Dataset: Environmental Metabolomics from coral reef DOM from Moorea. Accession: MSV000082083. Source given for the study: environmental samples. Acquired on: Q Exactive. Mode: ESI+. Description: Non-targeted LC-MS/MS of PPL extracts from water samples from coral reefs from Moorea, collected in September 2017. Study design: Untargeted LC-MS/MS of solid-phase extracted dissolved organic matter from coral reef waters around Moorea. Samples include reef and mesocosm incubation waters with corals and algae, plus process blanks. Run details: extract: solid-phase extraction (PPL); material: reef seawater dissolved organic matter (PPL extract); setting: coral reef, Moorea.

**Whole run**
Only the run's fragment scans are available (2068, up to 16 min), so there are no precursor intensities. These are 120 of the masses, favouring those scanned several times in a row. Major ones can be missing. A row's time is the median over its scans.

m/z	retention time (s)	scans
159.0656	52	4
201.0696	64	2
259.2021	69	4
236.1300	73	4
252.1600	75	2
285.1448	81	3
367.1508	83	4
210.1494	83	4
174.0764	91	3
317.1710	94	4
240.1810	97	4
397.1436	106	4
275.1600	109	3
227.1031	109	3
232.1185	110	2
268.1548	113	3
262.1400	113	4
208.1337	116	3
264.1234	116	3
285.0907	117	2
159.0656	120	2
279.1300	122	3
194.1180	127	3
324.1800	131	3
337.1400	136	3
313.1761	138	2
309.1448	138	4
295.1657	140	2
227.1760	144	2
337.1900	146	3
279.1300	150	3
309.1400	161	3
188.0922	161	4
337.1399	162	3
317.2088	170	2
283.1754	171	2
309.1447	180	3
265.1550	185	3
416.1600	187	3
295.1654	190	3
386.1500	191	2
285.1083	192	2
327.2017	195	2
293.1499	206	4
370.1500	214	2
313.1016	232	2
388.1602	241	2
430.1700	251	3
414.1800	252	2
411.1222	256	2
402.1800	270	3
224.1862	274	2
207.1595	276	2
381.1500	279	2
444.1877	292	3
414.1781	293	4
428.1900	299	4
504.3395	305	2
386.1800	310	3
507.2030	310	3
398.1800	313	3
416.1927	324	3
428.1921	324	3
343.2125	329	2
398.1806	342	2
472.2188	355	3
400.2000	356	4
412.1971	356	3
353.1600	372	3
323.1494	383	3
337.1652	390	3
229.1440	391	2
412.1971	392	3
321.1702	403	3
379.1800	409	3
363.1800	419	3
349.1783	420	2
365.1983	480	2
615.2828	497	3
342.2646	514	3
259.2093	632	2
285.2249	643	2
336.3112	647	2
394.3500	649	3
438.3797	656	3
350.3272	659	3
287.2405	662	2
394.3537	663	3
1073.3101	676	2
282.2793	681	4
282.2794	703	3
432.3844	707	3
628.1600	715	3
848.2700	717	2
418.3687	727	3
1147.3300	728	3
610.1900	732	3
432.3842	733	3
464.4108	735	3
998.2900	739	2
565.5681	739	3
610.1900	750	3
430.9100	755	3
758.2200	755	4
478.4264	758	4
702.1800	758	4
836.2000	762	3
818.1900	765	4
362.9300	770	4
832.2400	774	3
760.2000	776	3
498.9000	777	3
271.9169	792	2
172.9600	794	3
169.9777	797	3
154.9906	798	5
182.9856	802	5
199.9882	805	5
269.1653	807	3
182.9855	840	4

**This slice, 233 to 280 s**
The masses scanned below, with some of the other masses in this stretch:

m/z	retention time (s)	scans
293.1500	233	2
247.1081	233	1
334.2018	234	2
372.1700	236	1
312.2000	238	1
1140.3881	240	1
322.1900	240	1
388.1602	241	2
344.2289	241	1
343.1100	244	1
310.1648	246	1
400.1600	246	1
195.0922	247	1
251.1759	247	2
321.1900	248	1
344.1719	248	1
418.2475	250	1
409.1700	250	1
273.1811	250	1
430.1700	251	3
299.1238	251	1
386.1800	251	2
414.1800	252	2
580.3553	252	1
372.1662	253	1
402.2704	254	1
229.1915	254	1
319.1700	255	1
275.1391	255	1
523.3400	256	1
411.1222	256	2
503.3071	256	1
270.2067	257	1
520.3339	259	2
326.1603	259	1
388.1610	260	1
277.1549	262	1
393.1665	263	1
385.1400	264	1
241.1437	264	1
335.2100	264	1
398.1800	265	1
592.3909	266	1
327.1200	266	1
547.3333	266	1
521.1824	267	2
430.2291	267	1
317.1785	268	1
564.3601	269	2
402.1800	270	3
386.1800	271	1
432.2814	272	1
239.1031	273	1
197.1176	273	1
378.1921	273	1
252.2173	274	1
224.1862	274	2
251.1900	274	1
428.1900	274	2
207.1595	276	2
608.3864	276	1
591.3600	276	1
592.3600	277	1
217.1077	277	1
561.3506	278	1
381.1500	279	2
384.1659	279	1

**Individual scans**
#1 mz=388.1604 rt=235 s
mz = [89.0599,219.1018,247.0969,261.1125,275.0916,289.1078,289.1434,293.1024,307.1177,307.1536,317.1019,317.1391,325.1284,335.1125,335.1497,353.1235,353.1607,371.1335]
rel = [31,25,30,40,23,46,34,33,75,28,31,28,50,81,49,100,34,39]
Small ions: 89.0599 C4H9O2+. No formula scored well. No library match.

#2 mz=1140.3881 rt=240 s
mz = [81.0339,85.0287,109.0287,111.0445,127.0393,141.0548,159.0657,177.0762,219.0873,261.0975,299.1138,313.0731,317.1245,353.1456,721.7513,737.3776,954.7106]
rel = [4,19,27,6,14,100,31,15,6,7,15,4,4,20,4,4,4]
Small ions: 159.0657 C7H11O4+, 141.0548 C7H9O3+, 127.0393 C6H7O3+, 111.0445 C6H7O2+, 109.0287 C6H5O2+, 85.0287 C4H5O2+. No formula scored well. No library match.

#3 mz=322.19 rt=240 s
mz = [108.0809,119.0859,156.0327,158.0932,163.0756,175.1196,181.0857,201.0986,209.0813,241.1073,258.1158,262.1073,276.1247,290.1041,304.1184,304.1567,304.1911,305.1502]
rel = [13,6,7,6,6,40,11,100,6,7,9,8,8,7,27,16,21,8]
Small ions: 119.0859 C9H11+, 108.0809 C7H10N+. No formula scored well. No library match.

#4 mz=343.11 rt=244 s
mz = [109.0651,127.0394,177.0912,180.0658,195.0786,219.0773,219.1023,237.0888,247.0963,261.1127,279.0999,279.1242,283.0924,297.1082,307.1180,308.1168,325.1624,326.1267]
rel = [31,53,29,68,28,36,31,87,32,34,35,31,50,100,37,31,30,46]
Small ions: 127.0394 C6H7O3+, 109.0651 C7H9O+. No formula scored well. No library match.

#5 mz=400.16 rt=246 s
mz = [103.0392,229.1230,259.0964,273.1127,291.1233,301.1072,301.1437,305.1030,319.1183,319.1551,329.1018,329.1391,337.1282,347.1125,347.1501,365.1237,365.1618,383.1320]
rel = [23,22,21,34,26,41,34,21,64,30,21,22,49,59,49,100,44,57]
Small ions: 103.0392 C4H7O3+. No formula scored well. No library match.

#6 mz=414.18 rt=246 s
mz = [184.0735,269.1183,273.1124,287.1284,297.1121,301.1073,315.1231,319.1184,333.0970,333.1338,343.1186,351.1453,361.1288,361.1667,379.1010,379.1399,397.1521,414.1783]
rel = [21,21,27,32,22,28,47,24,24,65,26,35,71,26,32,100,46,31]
Reads as metal adduct ion.

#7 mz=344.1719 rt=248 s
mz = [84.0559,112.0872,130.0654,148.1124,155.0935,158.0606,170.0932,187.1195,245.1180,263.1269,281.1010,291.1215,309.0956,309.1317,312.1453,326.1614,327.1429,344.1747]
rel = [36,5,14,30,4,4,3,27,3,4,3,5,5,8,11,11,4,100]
Small ions: 148.1124 C10H14N+, 130.0654 C9H8N+, 112.0872 C5H10N3+, 84.0559 C3H6N3+. No formula scored well. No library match.

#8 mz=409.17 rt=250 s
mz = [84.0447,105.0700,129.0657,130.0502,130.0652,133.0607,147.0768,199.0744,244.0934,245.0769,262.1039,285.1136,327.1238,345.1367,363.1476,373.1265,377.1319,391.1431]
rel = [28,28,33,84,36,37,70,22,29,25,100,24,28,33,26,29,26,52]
Small ions: 147.0768 C5H11N2O3+, 130.0652 C9H8N+, 130.0502 C5H8NO3+, 129.0657 C5H9N2O2+, 105.0700 C8H9+, 84.0447 C4H6NO+. No formula scored well. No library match.

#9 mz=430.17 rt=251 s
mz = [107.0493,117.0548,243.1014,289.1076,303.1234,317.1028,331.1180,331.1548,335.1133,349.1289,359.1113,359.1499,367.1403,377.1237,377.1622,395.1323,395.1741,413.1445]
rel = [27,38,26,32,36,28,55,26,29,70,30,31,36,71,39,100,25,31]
Small ions: 117.0548 C5H9O3+, 107.0493 C7H7O+. No formula scored well. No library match.

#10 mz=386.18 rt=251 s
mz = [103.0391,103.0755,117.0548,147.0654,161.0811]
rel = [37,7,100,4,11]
Small ions: 161.0811 C7H13O4+, 117.0548 C5H9O3+, 103.0755 C5H11O2+, 103.0391 C4H7O3+. No formula scored well. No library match.

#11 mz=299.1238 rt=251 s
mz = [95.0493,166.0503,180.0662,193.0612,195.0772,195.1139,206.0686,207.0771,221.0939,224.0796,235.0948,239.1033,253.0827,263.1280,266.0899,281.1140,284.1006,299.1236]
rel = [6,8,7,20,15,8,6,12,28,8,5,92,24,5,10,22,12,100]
Small ions: 95.0493 C6H7O+. No formula scored well. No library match.

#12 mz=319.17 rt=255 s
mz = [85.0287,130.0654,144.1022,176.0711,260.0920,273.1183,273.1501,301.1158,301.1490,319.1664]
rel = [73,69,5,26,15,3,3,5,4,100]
Small ions: 144.1022 C7H14NO2+, 130.0654 C9H8N+, 85.0287 C4H5O2+. No formula scored well. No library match.

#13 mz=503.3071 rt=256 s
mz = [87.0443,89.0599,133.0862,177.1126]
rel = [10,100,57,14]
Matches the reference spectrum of undecaethylene glycol. Formula C22H46O12, ion [M+H]+, structure OCCOCCOCCOCCOCCOCCOCCOCCOCCOCCOCCO.
Peak assignments: 87.0443 C4H7O2+; 89.0599 C4H9O2+ (*CCOCCO); 133.0862 C6H13O3+ (*CCOCCOCCO); 177.1126 C8H17O4+ (*CCOCCOCCOCCO)

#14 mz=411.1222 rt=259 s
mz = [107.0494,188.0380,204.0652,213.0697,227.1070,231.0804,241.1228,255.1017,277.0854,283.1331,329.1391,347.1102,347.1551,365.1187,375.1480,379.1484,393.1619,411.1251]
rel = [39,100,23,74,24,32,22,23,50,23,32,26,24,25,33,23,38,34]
Small ions: 107.0494 C7H7O+. No formula scored well. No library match.

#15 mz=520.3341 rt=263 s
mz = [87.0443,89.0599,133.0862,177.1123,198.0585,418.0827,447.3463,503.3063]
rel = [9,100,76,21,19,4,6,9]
Appears at about the same time as scan 13, and the two masses fit one molecule, C22H46O12, as [M+H]+ there and [M+NH4]+ here. C22H46O12, [M+NH4]+: undecaethylene glycol or an isomer (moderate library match). OCCOCCOCCOCCOCCOCCOCCOCCOCCOCCOCCO.
Peak assignments: 87.0443 C4H7O2+; 89.0599 C4H9O2+; 133.0862 C6H13O3+; 177.1123 C8H17O4+; 503.3063 C22H47O12+ loss of NH3

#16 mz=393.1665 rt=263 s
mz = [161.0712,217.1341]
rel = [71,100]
No formula scored well. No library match.

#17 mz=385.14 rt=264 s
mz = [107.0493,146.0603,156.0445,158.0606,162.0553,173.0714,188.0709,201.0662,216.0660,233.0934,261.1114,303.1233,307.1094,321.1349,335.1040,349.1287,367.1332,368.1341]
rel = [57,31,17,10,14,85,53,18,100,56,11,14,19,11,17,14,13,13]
Small ions: 107.0493 C7H7O+. No formula scored well. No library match.

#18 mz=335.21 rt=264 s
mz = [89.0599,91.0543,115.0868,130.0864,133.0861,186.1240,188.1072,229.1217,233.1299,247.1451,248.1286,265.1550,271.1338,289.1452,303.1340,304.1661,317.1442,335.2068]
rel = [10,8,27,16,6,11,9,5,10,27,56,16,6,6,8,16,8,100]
Small ions: 133.0861 C6H13O3+, 130.0864 C6H12NO2+, 115.0868 C5H11N2O+, 91.0543 C7H7+, 89.0599 C4H9O2+. No formula scored well. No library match.

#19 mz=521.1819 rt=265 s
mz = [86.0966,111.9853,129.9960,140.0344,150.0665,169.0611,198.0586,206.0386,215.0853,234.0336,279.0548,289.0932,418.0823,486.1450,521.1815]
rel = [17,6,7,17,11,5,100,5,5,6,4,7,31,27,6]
Small ions: 169.0611 C7H9N2O3+, 140.0344 C6H6NO3+, 86.0966 C5H12N+. No formula scored well. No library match.

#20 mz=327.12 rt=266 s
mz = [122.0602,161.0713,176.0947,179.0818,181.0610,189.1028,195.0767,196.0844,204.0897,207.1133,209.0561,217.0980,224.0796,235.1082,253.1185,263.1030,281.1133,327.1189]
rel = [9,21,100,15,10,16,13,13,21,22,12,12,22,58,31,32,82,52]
Small ions: 122.0602 C7H8NO+. No formula scored well. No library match.

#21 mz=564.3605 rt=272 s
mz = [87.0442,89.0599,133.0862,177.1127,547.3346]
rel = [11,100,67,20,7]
dodecaethylene glycol, C24H50O13, [M+NH4]+, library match (level 2). SMILES OCCOCCOCCOCCOCCOCCOCCOCCOCCOCCOCCOCCO Regioisomers cannot be ruled out by MS2.
Peak assignments: 87.0442 C4H7O2+; 89.0599 C4H9O2+ (*CCOCCO); 133.0862 C6H13O3+ (*CCOCCOCCO); 177.1127 C8H17O4+ (*CCOCCOCCOCCO); 547.3346 C24H51O13+ loss of NH3

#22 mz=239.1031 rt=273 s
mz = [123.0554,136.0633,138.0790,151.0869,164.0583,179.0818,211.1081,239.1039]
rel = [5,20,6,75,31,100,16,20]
Small ions: 151.0869 C8H11N2O+. No formula scored well. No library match.

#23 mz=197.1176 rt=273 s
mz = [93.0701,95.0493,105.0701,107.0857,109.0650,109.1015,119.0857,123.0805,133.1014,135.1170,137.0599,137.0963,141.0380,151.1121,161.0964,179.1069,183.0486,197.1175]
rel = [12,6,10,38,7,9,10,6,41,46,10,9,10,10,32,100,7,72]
Level 2: Loliolide | C11H16O3 | [M+H]+ | CC1(C)CC(O)CC2(C)OC(=O)C=C12 A positional isomer or stereoisomer could give the same spectrum.
Peak assignments: 93.0701 C7H9+; 95.0493 C6H7O+; 105.0701 C8H9+ loss of C3H8O3; 107.0857 C8H11+ loss of C3H6O3; 109.0650 C7H9O+ loss of C4H8O2; 109.1015 C8H13+ loss of C3H4O3; 119.0857 C9H11+ loss of C2H6O3; 123.0805 C8H11O+ loss of C3H6O2; 133.1014 C10H13+ loss of CH2O2 + H2O; 135.1170 C10H15+ loss of CH2O3; 137.0599 C8H9O2+ loss of C3H8O; 137.0963 C9H13O+ loss of C2H4O2; 151.1121 C10H15O+ loss of CH2O2; 161.0964 C11H13O+ loss of 2 H2O; 179.1069 C11H15O2+ loss of H2O; 197.1175 C11H17O3+ (precursor)

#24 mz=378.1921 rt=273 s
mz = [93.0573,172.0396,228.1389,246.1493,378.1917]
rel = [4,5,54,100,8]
No formula scored well. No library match.

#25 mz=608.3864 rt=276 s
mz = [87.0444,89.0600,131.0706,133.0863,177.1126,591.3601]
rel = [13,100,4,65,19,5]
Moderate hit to HO-PEG13-OH, OCCOCCOCCOCCOCCOCCOCCOCCOCCOCCOCCOCCOCCO; C26H54O14 as [M+NH4]+. The formula is firmer than the structure.
Peak assignments: 87.0444 C4H7O2+; 89.0600 C4H9O2+; 133.0863 C6H13O3+; 177.1126 C8H17O4+

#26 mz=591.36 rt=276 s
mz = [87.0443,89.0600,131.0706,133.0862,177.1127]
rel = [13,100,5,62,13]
Appears at about the same time as scan 25, and the two masses fit one molecule, C26H54O14, as [M+NH4]+ there and [M+H]+ here. Neutral formula C26H54O14 ([M+H]+); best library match HO-PEG13-OH, SMILES OCCOCCOCCOCCOCCOCCOCCOCCOCCOCCOCCOCCOCCO. No standard was run, so an isomer is possible.
Peak assignments: 87.0443 C4H7O2+; 89.0600 C4H9O2+ (*CCOCCO); 131.0706 C6H11O3+; 133.0862 C6H13O3+ (*CCOCCOCCO); 177.1127 C8H17O4+ (*CCOCCOCCOCCO)

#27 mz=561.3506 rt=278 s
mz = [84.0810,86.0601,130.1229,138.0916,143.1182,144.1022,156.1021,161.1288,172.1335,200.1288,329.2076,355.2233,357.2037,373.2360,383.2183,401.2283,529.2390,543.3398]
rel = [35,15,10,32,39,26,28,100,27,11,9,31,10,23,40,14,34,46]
Small ions: 172.1335 C9H18NO2+, 161.1288 C7H17N2O2+, 156.1021 C8H14NO2+, 144.1022 C7H14NO2+, 143.1182 C7H15N2O+, 138.0916 C8H12NO+, 130.1229 C7H16NO+, 86.0601 C4H8NO+, 84.0810 C5H10N+. No formula scored well. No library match.

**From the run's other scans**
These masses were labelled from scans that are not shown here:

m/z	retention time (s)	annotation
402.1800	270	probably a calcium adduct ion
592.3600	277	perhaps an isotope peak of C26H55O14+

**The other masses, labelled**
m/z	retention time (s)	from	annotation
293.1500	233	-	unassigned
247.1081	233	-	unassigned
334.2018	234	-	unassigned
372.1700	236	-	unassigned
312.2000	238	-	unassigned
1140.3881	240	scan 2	unassigned
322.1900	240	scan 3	unassigned
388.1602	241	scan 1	unassigned
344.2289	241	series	likely an ethoxylated polymer, one of a series 44.026 Da apart in neutral mass
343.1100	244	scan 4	unassigned
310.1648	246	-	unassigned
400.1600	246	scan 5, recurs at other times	unassigned (perhaps background, or a peak's tail)
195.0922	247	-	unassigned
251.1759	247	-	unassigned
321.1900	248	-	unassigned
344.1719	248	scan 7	unassigned
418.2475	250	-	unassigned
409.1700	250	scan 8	unassigned
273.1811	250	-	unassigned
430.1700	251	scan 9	unassigned
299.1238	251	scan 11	unassigned
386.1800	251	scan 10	unassigned
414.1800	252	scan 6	probably a metal adduct ion
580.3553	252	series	likely an ethoxylated polymer, one of a series 44.026 Da apart in neutral mass
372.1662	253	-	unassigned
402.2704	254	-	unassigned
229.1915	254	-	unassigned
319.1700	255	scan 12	unassigned
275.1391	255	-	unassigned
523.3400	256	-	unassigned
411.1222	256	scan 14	unassigned
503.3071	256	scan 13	putatively undecaethylene glycol, C22H46O12 [M+H]+, usually a lab contaminant
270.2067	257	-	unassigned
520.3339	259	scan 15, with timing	probably [M+NH4]+ of the molecule that gives 503.3071 (putatively undecaethylene glycol), usually a lab contaminant
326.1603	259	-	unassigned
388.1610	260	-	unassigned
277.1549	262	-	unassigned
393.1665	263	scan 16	unassigned
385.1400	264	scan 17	unassigned
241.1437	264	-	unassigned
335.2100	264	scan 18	unassigned
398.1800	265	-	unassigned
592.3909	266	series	likely an ethoxylated polymer, one of a series 44.026 Da apart in neutral mass
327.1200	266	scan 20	unassigned
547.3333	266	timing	probably [M+H]+ of the molecule that gives 564.3601 (putatively dodecaethylene glycol), usually a lab contaminant
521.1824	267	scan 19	unassigned
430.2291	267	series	likely an ethoxylated polymer, one of a series 44.026 Da apart in neutral mass
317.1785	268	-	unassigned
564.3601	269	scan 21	putatively dodecaethylene glycol, C24H50O13 [M+NH4]+, usually a lab contaminant
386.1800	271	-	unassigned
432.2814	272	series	likely an ethoxylated polymer, one of a series 44.026 Da apart in neutral mass
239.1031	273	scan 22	unassigned
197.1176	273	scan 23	putatively Loliolide, C11H16O3 [M+H]+
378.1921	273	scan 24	unassigned
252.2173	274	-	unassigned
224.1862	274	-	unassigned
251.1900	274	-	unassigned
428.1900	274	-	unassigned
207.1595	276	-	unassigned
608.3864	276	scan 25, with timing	probably [M+NH4]+ of the molecule that gives 591.3600 (putatively HO-PEG13-OH), usually a lab contaminant
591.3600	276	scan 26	putatively HO-PEG13-OH, C26H54O14 [M+H]+, usually a lab contaminant
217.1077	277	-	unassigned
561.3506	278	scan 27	unassigned
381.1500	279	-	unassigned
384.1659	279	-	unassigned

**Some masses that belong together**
- At 256 s, 2 masses probably come from one molecule, putatively undecaethylene glycol (C22H46O12), usually a lab contaminant: 503.3071 [M+H]+ and 520.3339 [M+NH4]+.
- At 269 s, 2 masses probably come from one molecule, putatively dodecaethylene glycol (C24H50O13), usually a lab contaminant: 564.3601 [M+NH4]+ and 547.3333 [M+H]+.
- At 276 s, 2 masses probably come from one molecule, putatively HO-PEG13-OH (C26H54O14), usually a lab contaminant: 591.3600 [M+H]+ and 608.3864 [M+NH4]+.